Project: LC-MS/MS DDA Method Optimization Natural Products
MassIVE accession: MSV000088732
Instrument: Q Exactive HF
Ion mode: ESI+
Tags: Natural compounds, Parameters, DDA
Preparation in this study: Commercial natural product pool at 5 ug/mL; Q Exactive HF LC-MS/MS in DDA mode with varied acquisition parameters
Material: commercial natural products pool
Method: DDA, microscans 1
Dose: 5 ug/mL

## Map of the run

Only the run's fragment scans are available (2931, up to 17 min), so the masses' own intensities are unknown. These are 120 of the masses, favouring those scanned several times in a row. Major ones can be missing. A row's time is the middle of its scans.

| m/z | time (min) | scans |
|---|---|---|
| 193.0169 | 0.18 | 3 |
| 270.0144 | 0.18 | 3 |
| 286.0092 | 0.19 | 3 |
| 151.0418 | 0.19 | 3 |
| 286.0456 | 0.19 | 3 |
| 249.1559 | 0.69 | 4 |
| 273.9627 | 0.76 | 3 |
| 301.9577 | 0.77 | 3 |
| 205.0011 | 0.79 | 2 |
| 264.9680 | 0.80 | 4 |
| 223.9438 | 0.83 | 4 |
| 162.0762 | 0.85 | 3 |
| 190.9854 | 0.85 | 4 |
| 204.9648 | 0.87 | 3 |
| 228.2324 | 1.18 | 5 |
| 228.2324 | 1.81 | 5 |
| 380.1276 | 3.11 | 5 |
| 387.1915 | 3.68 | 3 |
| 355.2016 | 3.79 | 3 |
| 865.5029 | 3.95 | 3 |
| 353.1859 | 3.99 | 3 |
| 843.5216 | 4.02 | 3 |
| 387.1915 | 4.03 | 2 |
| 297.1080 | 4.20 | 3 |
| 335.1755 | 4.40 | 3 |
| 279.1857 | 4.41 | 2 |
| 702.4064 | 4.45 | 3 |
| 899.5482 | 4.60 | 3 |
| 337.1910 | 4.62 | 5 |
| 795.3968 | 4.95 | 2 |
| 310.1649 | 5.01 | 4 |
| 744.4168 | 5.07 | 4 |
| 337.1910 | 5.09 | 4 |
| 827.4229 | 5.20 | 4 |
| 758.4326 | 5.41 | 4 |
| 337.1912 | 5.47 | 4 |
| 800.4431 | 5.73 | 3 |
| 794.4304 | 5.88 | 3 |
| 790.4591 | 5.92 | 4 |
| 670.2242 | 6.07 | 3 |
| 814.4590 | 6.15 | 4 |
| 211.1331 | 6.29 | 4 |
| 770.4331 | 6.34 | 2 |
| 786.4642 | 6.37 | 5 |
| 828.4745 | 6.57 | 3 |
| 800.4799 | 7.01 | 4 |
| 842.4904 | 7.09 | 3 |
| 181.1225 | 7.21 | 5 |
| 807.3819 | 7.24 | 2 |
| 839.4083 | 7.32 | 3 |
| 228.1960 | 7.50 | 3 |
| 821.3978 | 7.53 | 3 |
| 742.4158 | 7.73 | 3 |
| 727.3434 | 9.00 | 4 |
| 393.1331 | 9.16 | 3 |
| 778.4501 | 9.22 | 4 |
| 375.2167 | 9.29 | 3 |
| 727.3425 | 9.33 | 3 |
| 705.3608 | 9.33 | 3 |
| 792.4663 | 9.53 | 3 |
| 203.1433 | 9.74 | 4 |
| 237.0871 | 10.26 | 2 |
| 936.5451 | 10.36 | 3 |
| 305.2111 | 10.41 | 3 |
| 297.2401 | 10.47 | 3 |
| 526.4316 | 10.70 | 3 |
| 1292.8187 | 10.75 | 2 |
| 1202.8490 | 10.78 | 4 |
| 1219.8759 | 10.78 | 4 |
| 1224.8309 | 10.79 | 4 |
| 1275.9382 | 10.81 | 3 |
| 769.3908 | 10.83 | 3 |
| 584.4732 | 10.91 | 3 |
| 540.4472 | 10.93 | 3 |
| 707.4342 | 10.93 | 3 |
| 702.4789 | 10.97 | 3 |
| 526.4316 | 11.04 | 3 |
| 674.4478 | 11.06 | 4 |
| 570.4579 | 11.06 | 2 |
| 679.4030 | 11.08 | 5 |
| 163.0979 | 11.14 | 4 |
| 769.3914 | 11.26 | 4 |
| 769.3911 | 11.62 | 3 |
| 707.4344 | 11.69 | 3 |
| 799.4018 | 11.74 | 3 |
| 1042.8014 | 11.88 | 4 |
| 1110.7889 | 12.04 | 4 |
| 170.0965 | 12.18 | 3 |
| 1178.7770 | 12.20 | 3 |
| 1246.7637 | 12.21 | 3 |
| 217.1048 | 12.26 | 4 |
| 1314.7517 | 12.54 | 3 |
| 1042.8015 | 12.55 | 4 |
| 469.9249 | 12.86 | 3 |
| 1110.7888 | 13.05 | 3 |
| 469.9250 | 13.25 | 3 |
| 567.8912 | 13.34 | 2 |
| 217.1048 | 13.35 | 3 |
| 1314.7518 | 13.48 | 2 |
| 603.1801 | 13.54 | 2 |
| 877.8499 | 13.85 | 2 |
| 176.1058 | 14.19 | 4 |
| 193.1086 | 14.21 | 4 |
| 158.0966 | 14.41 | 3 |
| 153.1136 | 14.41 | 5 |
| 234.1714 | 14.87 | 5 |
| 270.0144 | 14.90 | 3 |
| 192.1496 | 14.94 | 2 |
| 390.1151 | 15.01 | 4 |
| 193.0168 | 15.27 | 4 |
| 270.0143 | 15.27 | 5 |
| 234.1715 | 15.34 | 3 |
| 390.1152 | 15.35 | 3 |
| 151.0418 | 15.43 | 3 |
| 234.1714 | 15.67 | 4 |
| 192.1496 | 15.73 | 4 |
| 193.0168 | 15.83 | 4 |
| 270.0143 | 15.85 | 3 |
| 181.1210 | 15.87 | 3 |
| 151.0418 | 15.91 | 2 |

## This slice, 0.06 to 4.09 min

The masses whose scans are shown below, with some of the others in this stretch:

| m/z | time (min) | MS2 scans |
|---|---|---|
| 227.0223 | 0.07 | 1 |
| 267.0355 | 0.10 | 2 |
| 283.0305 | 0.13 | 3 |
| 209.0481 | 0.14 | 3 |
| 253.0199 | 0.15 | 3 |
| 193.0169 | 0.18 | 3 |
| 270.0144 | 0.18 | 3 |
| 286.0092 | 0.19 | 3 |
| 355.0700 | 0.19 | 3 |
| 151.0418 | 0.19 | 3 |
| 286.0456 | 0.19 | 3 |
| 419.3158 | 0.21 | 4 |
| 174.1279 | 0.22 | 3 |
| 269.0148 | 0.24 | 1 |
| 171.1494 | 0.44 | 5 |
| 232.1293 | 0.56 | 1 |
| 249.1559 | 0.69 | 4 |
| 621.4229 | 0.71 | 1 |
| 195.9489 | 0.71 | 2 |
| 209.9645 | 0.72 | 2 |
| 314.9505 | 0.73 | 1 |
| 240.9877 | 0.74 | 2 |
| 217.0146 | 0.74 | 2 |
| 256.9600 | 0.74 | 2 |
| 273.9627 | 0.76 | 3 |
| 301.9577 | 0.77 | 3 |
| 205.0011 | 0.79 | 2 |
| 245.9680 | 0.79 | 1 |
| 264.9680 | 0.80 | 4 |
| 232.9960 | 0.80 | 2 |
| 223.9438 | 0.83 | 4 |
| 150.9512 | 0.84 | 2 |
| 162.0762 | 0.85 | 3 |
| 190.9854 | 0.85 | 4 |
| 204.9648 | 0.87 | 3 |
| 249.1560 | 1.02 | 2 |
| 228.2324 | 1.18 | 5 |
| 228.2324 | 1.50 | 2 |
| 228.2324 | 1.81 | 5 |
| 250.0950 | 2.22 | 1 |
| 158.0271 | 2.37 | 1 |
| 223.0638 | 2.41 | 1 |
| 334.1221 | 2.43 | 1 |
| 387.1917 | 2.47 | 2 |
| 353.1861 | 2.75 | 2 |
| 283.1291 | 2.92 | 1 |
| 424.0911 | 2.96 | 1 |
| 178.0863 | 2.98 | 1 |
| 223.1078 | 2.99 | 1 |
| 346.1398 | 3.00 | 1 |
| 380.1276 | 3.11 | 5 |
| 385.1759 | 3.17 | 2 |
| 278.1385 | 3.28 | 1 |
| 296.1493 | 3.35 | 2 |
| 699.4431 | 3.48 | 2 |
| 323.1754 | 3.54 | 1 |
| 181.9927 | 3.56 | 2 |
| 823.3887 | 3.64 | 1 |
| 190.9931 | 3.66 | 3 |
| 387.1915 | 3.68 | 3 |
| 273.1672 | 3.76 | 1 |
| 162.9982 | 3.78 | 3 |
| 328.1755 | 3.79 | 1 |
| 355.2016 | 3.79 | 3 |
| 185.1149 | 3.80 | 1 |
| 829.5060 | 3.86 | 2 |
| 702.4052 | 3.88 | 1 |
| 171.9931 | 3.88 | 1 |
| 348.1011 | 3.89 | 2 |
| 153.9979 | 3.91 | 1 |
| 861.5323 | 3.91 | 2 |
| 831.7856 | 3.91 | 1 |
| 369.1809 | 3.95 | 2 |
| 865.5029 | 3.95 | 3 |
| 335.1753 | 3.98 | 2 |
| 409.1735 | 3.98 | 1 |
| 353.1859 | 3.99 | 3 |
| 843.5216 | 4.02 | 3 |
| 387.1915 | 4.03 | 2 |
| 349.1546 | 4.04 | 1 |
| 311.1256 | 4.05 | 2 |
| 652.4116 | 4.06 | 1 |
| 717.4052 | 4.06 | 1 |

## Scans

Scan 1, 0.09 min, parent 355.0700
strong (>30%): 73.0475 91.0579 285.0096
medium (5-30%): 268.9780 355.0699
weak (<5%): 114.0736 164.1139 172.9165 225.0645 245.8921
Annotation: Reads as siloxane background ion. Confidence 0.95.

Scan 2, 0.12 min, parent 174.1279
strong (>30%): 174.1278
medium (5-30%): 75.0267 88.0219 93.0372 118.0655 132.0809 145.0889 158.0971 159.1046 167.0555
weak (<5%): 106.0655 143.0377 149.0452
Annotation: Tentatively 2,2,4-Trimethyl-1,2-dihydroquinoline, CC1=CC(C)(C)Nc2ccccc21 or a related isomer (C12H15N, [M+H]+). Confidence 0.60.
Possible structures for C12H15N [M+H]+ (probability):
- 2,2,4-Trimethyl-1,2-dihydroquinoline, CC1=CC(C)(C)Nc2ccccc21: 0.40
- other: 0.60
Peak assignments:
- 106.0655: C7H8N+ loss of C5H8
- 118.0655: C8H8N+ loss of C4H8
- 132.0809: C9H10N+ loss of C3H6
- 145.0889: C10H11N+•
- 158.0971: C11H12N+ loss of CH4
- 159.1046: C11H13N+•
- 174.1278: precursor

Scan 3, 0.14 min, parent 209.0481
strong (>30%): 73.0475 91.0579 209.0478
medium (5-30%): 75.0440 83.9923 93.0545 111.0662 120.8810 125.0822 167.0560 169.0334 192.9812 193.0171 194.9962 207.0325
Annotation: Reads as metal adduct ion. Confidence 0.97.

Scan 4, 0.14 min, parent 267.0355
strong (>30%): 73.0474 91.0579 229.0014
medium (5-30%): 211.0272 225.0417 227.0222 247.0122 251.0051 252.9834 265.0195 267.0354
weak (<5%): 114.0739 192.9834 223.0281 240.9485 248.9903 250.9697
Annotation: Reads as metal adduct ion. A better scan would help confirm this. Confidence 0.95.

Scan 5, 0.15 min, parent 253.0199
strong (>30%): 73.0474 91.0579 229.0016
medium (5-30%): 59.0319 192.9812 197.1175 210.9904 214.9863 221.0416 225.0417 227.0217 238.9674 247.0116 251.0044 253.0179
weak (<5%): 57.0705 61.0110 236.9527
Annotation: Reads as iron adduct ion (FeC7H17O4S+). Confidence 0.92.

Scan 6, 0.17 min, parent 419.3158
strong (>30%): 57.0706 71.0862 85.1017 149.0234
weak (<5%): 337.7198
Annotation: Likely formula C26H42O4 ([M+H]+, ion C26H43O4+). Confidence 0.98. Class: Benzene and substituted derivatives.
Peak assignments:
- 57.0706: C4H9+
- 71.0862: C5H11+
- 85.1017: C6H13+
- 149.0234: C8H5O3+

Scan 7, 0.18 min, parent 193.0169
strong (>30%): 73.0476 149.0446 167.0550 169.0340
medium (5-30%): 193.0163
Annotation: Reads as siloxane background ion. Confidence 0.95.

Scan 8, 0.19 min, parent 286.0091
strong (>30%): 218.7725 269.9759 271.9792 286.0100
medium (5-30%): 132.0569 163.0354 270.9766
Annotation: Reads as inorganic or metal-containing ion. Confidence 0.80.

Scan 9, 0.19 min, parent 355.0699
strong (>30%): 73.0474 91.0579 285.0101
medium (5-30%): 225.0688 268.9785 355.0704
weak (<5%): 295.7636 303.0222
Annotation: Reads as siloxane background ion. Confidence 0.95.

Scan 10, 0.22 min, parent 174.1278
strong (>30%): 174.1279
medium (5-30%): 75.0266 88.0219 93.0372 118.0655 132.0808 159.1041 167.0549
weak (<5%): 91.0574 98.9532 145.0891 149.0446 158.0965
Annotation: Tentatively 2,2,4-Trimethyl-1,2-dihydroquinoline, CC1=CC(C)(C)Nc2ccccc21 or a related isomer (C12H15N, [M+H]+).

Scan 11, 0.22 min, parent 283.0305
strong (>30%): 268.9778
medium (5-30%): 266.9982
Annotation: Reads as inorganic or metal-containing ion. Confidence 0.80.

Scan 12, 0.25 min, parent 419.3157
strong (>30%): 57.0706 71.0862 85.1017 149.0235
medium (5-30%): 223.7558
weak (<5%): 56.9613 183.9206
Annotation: Likely formula C26H42O4 ([M+H]+, ion C26H43O4+). Confidence 0.98. Class: Benzene and substituted derivatives.
Peak assignments:
- 57.0706: C4H9+
- 71.0862: C5H11+
- 85.1017: C6H13+
- 149.0235: C8H5O3+

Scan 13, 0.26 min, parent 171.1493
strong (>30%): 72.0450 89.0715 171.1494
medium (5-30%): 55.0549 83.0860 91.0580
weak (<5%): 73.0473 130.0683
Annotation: Likely formula C9H18N2O ([M+H]+, ion C9H19N2O+). Confidence 0.90.
Possible structures for C9H18N2O [M+H]+ (probability):
- 3-Cyclohexyl-1,1-dimethylurea, CN(C)C(=O)NC1CCCCC1: 0.14
- other: 0.86
Peak assignments:
- 55.0549: C4H7+ loss of C5H12N2O
- 72.0450: C3H6NO+ loss of C6H13N
- 83.0860: C6H11+ loss of C3H8N2O
- 89.0715: C3H9N2O+ loss of C6H10
- 171.1494: precursor

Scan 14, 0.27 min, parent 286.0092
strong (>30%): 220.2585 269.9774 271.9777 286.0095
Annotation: Reads as inorganic or metal-containing ion. Confidence 0.80.

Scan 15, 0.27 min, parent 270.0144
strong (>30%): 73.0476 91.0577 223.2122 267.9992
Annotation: Reads as siloxane background ion. A better scan would help confirm this. Confidence 0.93.

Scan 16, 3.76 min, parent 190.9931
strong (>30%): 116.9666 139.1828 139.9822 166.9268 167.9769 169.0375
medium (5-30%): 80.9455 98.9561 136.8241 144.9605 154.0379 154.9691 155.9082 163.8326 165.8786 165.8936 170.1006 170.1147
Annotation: Reads as inorganic or metal-containing ion. Confidence 0.65.

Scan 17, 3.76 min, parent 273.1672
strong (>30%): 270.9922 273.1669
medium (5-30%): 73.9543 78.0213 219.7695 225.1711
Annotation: Ion formula probably C12H26NaO5+. Another ion of the same compound would help confirm this.

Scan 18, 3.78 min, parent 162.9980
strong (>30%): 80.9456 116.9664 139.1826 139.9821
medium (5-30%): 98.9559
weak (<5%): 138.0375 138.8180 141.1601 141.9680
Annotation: Reads as inorganic or metal-containing ion. Confidence 0.80.

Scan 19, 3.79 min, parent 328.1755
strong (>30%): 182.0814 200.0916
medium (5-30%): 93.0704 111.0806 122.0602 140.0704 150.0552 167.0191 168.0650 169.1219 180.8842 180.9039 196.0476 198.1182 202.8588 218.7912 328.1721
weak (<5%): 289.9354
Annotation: Likely formula C16H25NO6 ([M+H]+, ion C16H26NO6+). Confidence 0.83. Class: Carboxylic acids and derivatives.
Possible structures for C16H25NO6 [M+H]+ (probability):
- COC(=O)C1(C(O)C2C=CCCC2)NC(=O)C(CCO)C1(C)O: 0.52
- other: 0.48
Peak assignments:
- 93.0704: C7H9+
- 111.0806: C7H11O+
- 122.0602: C7H8NO+
- 140.0704: C7H10NO2+ loss of C9H16O4
- 150.0552: C8H8NO2+ loss of C8H18O4
- 168.0650: C8H10NO3+ loss of C8H16O3
- 169.1219: C10H17O2+ loss of C6H9NO4
- 182.0814: C9H12NO3+ loss of C7H14O3
- 200.0916: C9H14NO4+ loss of C7H12O2

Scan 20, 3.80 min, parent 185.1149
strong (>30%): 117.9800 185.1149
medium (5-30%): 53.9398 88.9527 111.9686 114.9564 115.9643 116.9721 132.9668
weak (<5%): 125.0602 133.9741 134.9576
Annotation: Reads as inorganic or metal-containing ion. Confidence 0.80.

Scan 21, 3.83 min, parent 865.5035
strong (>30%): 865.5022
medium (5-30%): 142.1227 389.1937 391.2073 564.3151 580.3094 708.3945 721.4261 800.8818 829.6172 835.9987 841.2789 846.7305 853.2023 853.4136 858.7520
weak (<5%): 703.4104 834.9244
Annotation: Tentatively Spiramycin, COC1C(O)CC(=O)OC(C)CC=CC=CC(OC2CCC(N(C)C)C(C)O2)C(C)CC(CC=O)C1OC1OC(C)C(OC2CC(C)(O)C(O)C(C)O2)C(N(C)C)C1O (C43H74N2O14, [M+Na]+).

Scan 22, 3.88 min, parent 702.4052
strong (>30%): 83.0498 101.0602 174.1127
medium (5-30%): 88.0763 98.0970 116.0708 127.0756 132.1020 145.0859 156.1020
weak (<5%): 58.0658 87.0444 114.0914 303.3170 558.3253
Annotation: [M+H]+ of C35H59NO13, probably Turimycin, COC1C(O)CC(=O)OC(C)CC=CC=CC(O)C(C)CC(CC=O)C1OC1OC(C)C(OC2CC(C)(O)C(O)C(C)O2)C(N(C)C)C1O. Confidence 0.78. Class: Organooxygen compounds.
Possible structures for C35H59NO13 [M+H]+ (probability):
- Turimycin, COC1C(O)CC(=O)OC(C)CC=CC=CC(O)C(C)CC(CC=O)C1OC1OC(C)C(OC2CC(C)(O)C(O)C(C)O2)C(N(C)C)C1O: 0.78
- other: 0.22
Peak assignments:
- 83.0498: C5H7O+
- 87.0444: C4H7O2+
- 88.0763: C4H10NO+
- 98.0970: C6H12N+
- 101.0602: C5H9O2+
- 116.0708: C5H10NO2+
- 127.0756: C7H11O2+
- 132.1020: C6H14NO2+
- 145.0859: C7H13O3+
- 156.1020: C8H14NO2+
- 174.1127: C8H16NO3+

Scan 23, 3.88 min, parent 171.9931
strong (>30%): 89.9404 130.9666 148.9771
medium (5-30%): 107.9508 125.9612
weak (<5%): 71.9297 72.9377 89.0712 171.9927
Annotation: Reads as inorganic or metal-containing ion. Confidence 0.80.

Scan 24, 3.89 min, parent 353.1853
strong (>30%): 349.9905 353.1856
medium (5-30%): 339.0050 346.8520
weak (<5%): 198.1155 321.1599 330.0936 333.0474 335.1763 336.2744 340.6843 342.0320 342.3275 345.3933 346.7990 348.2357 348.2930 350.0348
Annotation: Ion formula probably C21H25N2O3+. A better scan would help confirm this.

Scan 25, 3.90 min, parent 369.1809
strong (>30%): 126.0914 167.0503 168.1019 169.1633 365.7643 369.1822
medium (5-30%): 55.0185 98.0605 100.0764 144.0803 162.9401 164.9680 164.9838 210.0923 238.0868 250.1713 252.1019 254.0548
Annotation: Likely formula C21H24N2O4 ([M+H]+, ion C21H25N2O4+). Confidence 0.81.
Peak assignments:
- 55.0185: C3H3O+
- 98.0605: C5H8NO+
- 100.0764: C5H10NO+
- 126.0914: C7H12NO+
- 144.0803: C10H10N+
- 167.0503: C12H7O+
- 168.1019: C9H14NO2+
- 210.0923: C14H12NO+ loss of C7H13NO3
- 238.0868: C15H12NO2+ loss of C6H13NO2
- 250.1713: C19H22+•
- 252.1019: C16H14NO2+ loss of C5H11NO2
- 369.1822: precursor

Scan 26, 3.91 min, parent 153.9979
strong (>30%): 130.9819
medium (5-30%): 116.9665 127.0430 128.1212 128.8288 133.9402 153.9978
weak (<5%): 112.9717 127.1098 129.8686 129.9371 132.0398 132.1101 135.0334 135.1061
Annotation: Reads as inorganic or metal-containing ion. Confidence 0.80.

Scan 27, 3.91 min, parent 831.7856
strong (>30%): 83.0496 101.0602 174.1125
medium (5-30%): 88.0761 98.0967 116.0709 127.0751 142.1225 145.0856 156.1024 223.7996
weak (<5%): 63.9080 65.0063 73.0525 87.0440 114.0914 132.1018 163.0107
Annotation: By mass alone: 174.1125 C8H16NO3+, 156.1024 C8H14NO2+, 142.1225 C8H16NO+, 116.0709 C5H10NO2+, 101.0602 C5H9O2+, 98.0967 C6H12N+, 88.0761 C4H10NO+, 83.0496 C5H7O+.

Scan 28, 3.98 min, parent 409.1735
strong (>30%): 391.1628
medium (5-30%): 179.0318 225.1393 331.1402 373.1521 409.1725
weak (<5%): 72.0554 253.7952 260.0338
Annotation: Ion formula probably C21H26N2NaO5+. Confidence 0.72.
Peak assignments:
- 179.0318: C7H8NaO4+
- 225.1393: C15H17N2+ loss of C6H9NaO5
- 391.1628: C21H24N2NaO4+ loss of H2O
- 409.1725: precursor

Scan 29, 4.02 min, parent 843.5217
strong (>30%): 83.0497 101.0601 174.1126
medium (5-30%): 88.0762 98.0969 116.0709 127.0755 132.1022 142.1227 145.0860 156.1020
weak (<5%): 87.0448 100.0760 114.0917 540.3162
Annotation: Comes out with scan 21, and the two masses fit one molecule, C43H74N2O14, as [M+Na]+ there and [M+H]+ here. Spiramycin, C43H74N2O14, [M+H]+, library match (level 2). SMILES C1(O)C(C)OC(OC2C(C)OC(OC3C(CC=O)CC(C)C(OC4CCC(N(C)C)C(C)O4)C=CC=CCC(C)OC(=O)CC(O)C3OC)C(O)C2N(C)C)CC1(C)O. Belongs to Organic oxygen compounds > Organooxygen compounds.
Peak assignments:
- 83.0497: C5H7O+
- 87.0448: C4H7O2+
- 88.0762: C4H10NO+
- 98.0969: C6H12N+
- 100.0760: C5H10NO+
- 101.0601: C5H9O2+
- 114.0917: C6H12NO+
- 116.0709: C5H10NO2+
- 127.0755: C7H11O2+
- 132.1022: C6H14NO2+
- 142.1227: C8H16NO+
- 145.0860: C7H13O3+
- 156.1020: C8H14NO2+
- 174.1126: C8H16NO3+
- 540.3162: C28H46NO9+

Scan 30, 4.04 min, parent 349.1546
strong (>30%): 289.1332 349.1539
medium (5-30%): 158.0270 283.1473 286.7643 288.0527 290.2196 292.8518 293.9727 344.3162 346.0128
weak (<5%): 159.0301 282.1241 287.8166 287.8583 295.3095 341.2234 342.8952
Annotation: Ion formula probably C21H21N2O3+. Confidence 0.52.
Peak assignments:
- 289.1332: C19H17N2O+ loss of C2H4O2
- 349.1539: precursor

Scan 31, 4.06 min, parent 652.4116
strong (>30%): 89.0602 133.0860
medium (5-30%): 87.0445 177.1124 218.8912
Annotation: [M+NH4]+ of C28H58O15, probably HO-PEG14-OH, OCCOCCOCCOCCOCCOCCOCCOCCOCCOCCOCCOCCOCCOCCO. Confidence 0.86. Class: Organooxygen compounds.
Possible structures for C28H58O15 [M+NH4]+ (probability):
- HO-PEG14-OH, OCCOCCOCCOCCOCCOCCOCCOCCOCCOCCOCCOCCOCCOCCO: 0.86
- other: 0.14
Peak assignments:
- 87.0445: C4H7O2+
- 89.0602: C4H9O2+
- 133.0860: C6H13O3+
- 177.1124: C8H17O4+

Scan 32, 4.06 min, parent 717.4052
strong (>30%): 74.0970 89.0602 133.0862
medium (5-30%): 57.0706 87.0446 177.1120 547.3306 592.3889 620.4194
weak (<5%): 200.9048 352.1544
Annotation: By mass alone: 133.0862 C6H13O3+, 89.0602 C4H9O2+, 87.0446 C4H7O2+, 74.0970 C4H12N+. Commonly read as 133.0862 (polyethylene glycol unit), 89.0602 (polyethylene glycol unit), though other structures fit.

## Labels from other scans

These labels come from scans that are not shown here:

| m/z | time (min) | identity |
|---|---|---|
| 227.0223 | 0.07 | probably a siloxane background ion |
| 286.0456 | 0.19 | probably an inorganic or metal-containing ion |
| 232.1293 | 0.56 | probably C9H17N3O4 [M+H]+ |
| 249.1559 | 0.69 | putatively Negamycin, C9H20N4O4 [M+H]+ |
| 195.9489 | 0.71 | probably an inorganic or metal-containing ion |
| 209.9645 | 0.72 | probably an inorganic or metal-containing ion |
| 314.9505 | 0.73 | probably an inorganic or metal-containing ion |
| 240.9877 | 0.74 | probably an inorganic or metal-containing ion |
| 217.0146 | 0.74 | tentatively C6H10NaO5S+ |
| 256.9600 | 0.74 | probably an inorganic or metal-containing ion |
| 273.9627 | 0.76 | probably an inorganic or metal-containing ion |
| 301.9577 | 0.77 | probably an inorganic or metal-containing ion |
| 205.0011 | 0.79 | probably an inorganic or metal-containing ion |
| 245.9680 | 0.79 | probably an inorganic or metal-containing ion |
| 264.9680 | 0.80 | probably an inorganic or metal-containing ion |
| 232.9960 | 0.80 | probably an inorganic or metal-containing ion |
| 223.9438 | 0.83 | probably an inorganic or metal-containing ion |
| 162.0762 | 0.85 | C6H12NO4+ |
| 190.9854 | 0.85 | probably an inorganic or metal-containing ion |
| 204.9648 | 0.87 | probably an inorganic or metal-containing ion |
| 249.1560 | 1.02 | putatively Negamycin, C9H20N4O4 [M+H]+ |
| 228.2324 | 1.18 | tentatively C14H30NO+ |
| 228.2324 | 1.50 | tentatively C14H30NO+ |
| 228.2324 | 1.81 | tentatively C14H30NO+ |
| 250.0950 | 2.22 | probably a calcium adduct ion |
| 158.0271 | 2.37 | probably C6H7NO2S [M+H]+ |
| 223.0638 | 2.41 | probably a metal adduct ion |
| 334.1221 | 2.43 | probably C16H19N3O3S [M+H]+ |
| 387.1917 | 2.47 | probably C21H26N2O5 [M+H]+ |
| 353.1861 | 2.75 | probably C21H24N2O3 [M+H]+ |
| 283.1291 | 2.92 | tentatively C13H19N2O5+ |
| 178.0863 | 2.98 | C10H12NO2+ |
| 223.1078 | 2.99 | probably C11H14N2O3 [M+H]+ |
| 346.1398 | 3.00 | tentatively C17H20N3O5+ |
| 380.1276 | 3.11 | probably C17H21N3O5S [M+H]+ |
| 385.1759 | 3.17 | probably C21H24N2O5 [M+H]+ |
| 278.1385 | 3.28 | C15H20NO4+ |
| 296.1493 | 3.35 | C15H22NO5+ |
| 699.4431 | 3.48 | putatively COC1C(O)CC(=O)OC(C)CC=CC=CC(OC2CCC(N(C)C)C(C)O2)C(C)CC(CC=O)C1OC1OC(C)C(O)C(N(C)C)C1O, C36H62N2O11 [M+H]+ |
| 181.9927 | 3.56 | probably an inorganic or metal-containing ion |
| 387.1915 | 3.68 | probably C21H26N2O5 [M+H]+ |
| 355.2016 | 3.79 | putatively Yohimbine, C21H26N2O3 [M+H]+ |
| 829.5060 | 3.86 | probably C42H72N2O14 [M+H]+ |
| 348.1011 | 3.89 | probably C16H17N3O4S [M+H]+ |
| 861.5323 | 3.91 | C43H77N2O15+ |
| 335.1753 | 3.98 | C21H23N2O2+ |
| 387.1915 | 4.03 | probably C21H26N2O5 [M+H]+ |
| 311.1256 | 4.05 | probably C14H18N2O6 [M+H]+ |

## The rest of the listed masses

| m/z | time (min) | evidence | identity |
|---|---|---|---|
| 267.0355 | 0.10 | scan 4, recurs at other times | probably a metal adduct ion (perhaps background, or a peak's tail) |
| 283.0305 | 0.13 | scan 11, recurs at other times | probably an inorganic or metal-containing ion (perhaps background, or a peak's tail) |
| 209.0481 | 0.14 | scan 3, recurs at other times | probably a metal adduct ion (perhaps background, or a peak's tail) |
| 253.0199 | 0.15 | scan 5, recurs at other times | probably an iron adduct ion (perhaps background, or a peak's tail) |
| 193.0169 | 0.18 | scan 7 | probably a siloxane background ion |
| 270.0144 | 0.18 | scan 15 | probably a siloxane background ion |
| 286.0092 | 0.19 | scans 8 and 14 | probably an inorganic or metal-containing ion |
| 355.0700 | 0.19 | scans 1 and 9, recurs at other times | probably a siloxane background ion (perhaps background, or a peak's tail) |
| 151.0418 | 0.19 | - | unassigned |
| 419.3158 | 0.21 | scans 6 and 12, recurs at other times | probably C26H42O4 [M+H]+ (perhaps background, or a peak's tail) |
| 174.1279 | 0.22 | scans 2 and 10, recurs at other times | tentatively 2,2,4-Trimethyl-1,2-dihydroquinoline or an isomer, C12H15N [M+H]+, usually a lab contaminant (perhaps background, or a peak's tail) |
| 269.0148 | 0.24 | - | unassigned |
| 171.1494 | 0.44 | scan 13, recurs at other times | probably C9H18N2O [M+H]+ (perhaps background, or a peak's tail) |
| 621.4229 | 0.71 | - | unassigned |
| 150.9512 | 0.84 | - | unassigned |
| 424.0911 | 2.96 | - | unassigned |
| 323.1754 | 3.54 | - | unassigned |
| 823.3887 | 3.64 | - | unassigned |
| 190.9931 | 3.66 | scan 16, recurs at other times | probably an inorganic or metal-containing ion (perhaps background, or a peak's tail) |
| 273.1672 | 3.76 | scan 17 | tentatively C12H26NaO5+ |
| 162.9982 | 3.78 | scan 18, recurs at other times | probably an inorganic or metal-containing ion (perhaps background, or a peak's tail) |
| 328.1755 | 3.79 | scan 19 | probably C16H25NO6 [M+H]+ |
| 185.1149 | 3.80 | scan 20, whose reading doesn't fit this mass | unassigned |
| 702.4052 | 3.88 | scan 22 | likely Turimycin, C35H59NO13 [M+H]+ |
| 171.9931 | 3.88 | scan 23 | probably an inorganic or metal-containing ion |
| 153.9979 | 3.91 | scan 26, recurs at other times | probably an inorganic or metal-containing ion (perhaps background, or a peak's tail) |
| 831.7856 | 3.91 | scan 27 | unassigned |
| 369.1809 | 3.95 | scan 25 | probably C21H24N2O4 [M+H]+ |
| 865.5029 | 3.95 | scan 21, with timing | probably [M+Na]+ of the molecule that gives 843.5216 (putatively Spiramycin) |
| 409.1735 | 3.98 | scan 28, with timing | probably [M+Na]+ of the molecule that gives 387.1915 (C21H26N2O5) |
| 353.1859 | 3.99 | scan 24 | tentatively C21H25N2O3+ |
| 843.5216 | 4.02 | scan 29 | putatively Spiramycin, C43H74N2O14 [M+H]+ |
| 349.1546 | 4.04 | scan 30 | tentatively C21H21N2O3+ |
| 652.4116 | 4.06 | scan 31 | likely HO-PEG14-OH, C28H58O15 [M+NH4]+, usually a lab contaminant |
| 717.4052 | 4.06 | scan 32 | unassigned |

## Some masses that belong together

- At 4.02 min, 2 masses probably come from one molecule, putatively Spiramycin (C43H74N2O14): 843.5216 [M+H]+ and 865.5029 [M+Na]+.
- At 4.03 min, 2 masses probably come from one molecule, C21H26N2O5: 387.1915 [M+H]+ and 409.1735 [M+Na]+.